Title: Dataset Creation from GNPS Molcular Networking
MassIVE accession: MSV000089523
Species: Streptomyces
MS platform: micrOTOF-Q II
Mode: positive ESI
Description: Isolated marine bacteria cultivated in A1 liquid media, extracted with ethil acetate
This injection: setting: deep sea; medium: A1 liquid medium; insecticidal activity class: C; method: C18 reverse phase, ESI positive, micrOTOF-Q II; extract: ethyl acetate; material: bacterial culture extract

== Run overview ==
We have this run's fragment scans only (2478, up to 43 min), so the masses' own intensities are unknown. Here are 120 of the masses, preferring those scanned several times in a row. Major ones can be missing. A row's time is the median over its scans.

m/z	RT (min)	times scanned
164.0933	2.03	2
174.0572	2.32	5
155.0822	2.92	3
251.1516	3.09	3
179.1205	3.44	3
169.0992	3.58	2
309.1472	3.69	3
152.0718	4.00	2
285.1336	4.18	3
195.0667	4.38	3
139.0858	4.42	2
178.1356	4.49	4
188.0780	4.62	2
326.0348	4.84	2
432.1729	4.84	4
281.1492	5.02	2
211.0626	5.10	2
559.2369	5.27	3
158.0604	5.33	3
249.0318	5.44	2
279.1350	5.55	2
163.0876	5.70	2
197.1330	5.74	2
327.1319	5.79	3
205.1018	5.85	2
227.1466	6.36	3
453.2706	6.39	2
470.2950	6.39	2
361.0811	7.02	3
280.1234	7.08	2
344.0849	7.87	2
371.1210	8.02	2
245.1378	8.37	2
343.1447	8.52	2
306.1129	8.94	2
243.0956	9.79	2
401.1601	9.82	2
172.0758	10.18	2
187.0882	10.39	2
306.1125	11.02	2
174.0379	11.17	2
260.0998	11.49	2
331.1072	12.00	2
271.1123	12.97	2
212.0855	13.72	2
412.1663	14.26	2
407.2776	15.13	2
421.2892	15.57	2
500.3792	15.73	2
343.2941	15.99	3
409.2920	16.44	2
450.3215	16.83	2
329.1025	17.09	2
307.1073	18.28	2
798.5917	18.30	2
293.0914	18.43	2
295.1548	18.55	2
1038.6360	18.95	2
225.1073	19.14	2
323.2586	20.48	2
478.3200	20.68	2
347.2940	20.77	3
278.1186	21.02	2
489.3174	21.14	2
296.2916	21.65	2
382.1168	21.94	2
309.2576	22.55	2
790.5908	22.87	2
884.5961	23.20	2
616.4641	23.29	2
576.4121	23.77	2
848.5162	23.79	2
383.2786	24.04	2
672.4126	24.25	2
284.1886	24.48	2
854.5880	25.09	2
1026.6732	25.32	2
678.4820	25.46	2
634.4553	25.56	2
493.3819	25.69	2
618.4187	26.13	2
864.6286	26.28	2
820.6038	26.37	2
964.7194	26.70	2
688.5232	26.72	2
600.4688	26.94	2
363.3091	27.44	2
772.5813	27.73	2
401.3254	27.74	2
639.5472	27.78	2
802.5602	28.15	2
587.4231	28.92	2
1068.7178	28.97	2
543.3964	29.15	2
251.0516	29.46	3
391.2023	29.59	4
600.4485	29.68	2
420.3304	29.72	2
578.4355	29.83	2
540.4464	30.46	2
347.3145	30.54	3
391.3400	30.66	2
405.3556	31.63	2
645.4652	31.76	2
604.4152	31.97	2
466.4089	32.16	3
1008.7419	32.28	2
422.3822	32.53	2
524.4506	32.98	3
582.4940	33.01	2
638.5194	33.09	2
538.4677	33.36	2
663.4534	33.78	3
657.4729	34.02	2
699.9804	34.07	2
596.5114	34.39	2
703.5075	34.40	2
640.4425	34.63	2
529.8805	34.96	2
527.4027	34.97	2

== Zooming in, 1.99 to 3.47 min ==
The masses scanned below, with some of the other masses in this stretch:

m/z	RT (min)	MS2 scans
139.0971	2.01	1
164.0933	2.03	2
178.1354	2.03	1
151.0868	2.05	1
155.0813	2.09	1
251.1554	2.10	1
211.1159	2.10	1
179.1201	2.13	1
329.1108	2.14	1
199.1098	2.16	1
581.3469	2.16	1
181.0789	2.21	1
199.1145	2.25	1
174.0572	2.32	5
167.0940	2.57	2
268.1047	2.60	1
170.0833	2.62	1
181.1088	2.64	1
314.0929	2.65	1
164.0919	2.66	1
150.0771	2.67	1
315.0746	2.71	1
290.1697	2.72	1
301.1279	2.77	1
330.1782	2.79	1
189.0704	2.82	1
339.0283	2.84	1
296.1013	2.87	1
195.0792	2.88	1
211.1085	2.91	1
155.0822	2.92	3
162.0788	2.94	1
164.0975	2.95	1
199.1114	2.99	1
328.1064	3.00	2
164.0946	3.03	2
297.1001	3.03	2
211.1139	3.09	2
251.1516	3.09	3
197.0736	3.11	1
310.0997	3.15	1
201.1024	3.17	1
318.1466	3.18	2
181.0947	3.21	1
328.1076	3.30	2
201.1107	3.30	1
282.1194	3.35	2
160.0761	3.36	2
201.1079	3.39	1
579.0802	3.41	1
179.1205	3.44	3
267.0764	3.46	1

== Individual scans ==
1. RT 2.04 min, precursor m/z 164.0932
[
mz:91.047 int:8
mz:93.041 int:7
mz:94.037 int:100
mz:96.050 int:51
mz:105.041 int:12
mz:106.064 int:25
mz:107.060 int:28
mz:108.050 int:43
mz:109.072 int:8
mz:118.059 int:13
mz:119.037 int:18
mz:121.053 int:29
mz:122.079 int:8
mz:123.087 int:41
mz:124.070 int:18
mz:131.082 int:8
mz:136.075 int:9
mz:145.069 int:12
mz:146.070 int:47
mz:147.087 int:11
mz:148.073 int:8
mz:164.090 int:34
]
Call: Ion formula probably C7H10N5+. Much of the strong signal is not assigned to this ion.

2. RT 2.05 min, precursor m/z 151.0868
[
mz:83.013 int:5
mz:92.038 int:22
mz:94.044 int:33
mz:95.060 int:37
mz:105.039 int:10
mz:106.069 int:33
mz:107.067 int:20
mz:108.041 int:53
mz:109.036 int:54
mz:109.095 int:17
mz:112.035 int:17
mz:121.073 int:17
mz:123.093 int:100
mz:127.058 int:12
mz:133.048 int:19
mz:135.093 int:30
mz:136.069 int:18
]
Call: Ion formula probably C8H11N2O+.

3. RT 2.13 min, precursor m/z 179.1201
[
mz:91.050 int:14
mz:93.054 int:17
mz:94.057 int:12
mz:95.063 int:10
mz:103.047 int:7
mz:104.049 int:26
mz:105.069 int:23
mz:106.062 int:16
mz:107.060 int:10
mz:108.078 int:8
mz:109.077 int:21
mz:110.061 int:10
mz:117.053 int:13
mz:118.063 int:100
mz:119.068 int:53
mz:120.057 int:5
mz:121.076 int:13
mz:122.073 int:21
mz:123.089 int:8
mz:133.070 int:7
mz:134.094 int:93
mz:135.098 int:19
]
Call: Fragments with one fitting formula: 110.061 C6H8NO+. No confident formula. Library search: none.

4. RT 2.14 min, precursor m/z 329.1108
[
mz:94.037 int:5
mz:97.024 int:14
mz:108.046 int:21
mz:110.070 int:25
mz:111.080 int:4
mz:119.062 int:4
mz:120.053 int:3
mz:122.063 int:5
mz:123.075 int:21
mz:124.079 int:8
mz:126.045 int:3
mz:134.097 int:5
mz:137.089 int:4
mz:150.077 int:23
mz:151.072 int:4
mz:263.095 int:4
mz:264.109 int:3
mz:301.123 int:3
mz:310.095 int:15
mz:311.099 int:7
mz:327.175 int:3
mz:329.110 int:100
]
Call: Fragments with one fitting formula: 134.097 C9H12N+. No confident formula. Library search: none.

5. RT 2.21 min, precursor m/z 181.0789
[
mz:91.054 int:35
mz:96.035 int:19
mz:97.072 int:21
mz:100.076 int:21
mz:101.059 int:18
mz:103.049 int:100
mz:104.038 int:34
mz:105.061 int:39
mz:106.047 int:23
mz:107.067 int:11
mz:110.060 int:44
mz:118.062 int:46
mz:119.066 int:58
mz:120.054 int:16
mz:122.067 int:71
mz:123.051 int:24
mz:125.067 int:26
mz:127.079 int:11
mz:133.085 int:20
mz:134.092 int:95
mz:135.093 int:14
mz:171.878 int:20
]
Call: Mass differences fit C2H5NO2 to 106.047. Fragments with one fitting formula: 103.049 C3H7N2O2+, 91.054 C7H7+. No confident formula. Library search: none.

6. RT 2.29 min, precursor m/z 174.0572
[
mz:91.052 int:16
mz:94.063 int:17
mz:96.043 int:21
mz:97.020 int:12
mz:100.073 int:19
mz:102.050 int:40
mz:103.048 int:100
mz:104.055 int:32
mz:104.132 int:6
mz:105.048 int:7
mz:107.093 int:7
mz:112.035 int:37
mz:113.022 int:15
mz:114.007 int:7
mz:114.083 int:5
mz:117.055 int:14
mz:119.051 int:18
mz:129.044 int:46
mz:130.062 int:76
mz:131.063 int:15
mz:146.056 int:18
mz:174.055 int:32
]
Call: No confident formula. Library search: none.

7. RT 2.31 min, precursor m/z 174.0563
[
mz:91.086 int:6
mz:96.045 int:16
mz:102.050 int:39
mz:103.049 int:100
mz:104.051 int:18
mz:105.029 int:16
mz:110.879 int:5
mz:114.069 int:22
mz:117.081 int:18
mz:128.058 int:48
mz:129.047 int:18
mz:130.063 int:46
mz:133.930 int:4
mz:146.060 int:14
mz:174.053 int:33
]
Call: The ion is C10H8NO2+. This scan alone may not settle the call. Much of the strong signal is not assigned to this ion.

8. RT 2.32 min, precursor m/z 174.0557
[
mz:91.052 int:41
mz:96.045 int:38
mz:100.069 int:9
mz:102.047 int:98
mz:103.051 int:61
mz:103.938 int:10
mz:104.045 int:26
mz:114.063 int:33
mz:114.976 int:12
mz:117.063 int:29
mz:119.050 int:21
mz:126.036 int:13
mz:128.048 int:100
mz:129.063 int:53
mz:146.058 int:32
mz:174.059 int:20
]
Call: Ion C10H8NO2+, likely [M+H]+ of C10H7NO2; structure open.

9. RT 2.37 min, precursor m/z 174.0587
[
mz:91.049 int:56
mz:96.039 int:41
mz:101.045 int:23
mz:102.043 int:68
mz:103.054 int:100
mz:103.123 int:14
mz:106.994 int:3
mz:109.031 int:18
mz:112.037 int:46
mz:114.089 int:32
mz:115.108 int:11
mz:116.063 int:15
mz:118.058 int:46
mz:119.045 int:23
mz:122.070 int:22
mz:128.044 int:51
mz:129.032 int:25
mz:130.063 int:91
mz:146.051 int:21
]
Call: No confident formula. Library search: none.

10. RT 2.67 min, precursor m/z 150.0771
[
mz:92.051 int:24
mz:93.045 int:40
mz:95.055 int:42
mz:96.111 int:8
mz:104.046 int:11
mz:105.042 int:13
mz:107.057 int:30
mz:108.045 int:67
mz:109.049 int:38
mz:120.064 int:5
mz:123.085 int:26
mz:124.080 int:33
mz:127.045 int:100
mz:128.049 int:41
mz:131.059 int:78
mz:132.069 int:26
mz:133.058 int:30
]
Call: Ion formula probably C6H8N5+. Much of the strong signal is not assigned to this ion.

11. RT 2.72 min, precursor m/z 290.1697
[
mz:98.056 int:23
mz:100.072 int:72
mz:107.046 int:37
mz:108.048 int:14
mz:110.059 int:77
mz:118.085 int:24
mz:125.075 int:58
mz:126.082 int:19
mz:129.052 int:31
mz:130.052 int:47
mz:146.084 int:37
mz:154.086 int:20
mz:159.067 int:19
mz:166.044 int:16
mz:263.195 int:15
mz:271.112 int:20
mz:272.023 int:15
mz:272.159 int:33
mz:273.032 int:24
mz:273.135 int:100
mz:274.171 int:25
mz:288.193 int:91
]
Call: Mass differences fit H2O to 272.159. Fragments with one fitting formula: 154.086 C8H12NO2+, 118.085 C5H12NO2+. No confident formula. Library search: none.

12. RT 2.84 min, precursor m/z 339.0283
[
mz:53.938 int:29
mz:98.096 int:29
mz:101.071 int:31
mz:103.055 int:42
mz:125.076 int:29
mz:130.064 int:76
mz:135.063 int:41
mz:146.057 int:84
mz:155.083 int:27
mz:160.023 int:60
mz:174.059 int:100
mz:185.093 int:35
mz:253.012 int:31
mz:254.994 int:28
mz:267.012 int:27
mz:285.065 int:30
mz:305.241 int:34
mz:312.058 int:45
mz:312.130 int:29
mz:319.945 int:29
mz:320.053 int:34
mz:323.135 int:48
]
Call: Fragments with one fitting formula: 101.071 C4H9N2O+, 98.096 C6H12N+. No confident formula. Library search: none.

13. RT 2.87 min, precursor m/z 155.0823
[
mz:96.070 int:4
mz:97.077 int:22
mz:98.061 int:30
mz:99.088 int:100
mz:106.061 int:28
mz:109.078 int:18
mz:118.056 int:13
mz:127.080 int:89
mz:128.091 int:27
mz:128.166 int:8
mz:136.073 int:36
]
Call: Ion formula probably C7H11N2O2+. Much of the strong signal is not assigned to this ion.

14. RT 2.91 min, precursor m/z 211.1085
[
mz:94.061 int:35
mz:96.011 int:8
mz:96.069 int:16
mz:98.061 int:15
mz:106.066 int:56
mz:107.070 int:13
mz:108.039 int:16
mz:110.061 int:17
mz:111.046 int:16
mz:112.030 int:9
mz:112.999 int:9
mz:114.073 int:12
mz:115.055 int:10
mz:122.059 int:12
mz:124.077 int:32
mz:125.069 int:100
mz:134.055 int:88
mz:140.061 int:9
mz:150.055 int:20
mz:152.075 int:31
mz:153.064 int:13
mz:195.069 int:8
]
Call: Ion formula probably C10H15N2O3+. The call may need more than this one scan. Much of the strong signal is not assigned to this ion.

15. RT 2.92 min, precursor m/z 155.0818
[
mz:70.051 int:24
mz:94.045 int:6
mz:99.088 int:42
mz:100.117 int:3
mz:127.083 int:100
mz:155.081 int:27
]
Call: Ion C7H11N2O2+, likely [M+H]+ of C7H10N2O2; structure open.

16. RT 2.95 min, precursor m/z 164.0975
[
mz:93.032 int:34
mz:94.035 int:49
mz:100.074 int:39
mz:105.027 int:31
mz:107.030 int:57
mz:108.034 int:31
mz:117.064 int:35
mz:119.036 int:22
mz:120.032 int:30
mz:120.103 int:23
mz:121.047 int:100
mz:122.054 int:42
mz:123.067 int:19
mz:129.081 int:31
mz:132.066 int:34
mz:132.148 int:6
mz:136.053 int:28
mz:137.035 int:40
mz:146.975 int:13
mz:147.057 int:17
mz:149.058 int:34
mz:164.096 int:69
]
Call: Mass differences fit C4H8 to 108.034. No confident formula. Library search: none.

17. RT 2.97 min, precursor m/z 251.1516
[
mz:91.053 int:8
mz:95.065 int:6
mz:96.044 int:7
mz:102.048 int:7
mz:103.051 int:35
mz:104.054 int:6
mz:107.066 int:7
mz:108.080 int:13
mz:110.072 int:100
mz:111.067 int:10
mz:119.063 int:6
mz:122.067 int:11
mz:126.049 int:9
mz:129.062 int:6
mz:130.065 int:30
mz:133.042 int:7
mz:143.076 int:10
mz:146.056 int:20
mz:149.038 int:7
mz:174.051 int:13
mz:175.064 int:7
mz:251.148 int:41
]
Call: Fragments with one fitting formula: 130.065 C9H8N+, 108.080 C7H10N+, 91.053 C7H7+. No confident formula. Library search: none.

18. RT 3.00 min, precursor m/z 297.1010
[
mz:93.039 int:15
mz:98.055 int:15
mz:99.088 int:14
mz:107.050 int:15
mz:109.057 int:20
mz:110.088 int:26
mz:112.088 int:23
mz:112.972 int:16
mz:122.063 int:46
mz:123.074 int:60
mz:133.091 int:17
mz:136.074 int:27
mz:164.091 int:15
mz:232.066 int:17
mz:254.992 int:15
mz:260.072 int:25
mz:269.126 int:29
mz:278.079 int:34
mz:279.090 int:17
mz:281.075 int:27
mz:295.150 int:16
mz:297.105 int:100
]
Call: Mass differences fit H2O to 279.090. No confident formula. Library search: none.

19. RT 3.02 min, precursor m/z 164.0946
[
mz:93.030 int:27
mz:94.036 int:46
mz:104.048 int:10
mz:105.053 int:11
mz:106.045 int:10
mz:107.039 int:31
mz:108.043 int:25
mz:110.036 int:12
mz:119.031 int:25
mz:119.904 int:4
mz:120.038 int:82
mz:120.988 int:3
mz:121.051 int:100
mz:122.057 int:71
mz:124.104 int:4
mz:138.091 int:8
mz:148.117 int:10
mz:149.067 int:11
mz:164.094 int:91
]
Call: No confident formula. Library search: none.

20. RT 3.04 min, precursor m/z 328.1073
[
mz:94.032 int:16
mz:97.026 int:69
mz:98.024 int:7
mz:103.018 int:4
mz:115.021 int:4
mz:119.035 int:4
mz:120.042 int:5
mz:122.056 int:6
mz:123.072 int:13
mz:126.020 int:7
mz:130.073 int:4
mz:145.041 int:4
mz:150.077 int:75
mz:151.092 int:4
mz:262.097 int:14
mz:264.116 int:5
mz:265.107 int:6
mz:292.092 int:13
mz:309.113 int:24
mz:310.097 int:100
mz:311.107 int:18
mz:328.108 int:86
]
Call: Mass differences fit H2O to 310.097. Fragments with one fitting formula: 98.024 C4H4NO2+. No confident formula. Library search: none.

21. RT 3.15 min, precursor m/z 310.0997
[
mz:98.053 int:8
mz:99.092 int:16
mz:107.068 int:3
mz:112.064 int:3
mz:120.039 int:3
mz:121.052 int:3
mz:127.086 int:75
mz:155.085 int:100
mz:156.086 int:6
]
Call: Fragments with one fitting formula: 155.085 C12H11+, 99.092 C5H11N2+. No confident formula. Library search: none.

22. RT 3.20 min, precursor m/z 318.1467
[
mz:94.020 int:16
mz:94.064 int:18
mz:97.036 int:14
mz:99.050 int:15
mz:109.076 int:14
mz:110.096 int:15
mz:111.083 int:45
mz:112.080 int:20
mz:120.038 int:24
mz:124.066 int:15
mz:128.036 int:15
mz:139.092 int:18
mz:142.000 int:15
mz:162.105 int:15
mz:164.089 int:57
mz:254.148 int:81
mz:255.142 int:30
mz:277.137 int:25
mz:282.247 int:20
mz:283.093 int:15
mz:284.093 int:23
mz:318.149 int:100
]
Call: Fragments with one fitting formula: 110.096 C7H12N+, 109.076 C6H9N2+. No confident formula. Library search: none.

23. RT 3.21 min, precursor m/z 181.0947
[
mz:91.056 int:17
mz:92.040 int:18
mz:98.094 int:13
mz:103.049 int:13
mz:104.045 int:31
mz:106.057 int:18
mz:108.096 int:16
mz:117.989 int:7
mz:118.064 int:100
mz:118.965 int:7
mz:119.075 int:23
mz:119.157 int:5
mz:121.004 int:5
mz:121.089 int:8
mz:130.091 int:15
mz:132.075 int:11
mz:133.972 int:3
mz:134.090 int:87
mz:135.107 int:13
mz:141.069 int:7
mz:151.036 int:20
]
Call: Fragments with one fitting formula: 103.049 C3H7N2O2+. No confident formula. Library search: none.

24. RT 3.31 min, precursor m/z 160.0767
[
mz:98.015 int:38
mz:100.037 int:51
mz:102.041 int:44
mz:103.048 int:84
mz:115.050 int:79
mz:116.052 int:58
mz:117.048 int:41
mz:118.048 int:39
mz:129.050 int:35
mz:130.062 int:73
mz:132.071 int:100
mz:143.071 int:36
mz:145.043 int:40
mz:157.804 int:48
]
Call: Ion formula probably C10H10NO+. This scan alone may not settle the call. Much of the strong signal is not assigned to this ion.

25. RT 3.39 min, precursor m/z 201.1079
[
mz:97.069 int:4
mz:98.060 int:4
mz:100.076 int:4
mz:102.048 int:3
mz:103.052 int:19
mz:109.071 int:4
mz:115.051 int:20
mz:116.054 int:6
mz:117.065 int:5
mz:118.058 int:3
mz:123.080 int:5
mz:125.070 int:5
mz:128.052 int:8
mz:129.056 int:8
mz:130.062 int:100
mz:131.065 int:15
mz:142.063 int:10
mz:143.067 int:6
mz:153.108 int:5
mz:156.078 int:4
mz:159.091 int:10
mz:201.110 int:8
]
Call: No confident formula. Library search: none.

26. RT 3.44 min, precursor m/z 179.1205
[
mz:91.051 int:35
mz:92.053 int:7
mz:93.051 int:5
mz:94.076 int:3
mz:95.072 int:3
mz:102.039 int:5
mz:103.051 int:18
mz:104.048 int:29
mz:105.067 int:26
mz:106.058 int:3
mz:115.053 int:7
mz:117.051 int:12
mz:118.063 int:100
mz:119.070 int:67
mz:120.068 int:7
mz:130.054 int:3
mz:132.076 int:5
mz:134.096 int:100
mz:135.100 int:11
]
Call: No confident formula. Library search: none.

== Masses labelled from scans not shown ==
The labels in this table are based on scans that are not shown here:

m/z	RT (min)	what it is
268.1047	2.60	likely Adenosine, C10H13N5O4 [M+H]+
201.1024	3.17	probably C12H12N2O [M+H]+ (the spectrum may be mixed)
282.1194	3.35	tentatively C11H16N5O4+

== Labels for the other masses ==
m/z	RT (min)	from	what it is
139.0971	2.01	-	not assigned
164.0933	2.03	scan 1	tentatively C7H10N5+ (the spectrum may be mixed)
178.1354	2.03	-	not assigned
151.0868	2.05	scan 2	tentatively C8H11N2O+
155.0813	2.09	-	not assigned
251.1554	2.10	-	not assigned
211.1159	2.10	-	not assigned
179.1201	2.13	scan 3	not assigned
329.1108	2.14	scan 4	not assigned
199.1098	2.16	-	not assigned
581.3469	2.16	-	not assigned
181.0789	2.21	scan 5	not assigned
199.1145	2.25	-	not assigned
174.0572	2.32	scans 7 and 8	probably C10H7NO2 [M+H]+
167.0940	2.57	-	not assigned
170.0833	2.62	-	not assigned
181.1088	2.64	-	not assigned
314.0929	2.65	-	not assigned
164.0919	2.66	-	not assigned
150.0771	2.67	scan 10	tentatively C6H8N5+ (the spectrum may be mixed)
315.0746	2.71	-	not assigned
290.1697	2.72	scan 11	not assigned
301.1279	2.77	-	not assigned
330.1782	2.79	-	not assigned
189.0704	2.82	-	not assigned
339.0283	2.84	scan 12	not assigned
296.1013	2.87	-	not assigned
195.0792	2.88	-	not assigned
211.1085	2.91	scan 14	tentatively C10H15N2O3+ (the spectrum may be mixed)
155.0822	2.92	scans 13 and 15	probably C7H10N2O2 [M+H]+
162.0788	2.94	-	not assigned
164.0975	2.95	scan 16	not assigned
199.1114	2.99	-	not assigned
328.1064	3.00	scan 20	not assigned
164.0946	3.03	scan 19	not assigned
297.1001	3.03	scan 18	not assigned
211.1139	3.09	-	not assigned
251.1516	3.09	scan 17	not assigned
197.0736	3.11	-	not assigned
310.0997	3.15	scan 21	not assigned
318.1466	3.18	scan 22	not assigned
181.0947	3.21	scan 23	not assigned
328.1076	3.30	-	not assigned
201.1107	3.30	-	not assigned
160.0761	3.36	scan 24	tentatively C10H10NO+ (the spectrum may be mixed)
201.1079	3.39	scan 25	not assigned
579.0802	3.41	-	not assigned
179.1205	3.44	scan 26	not assigned
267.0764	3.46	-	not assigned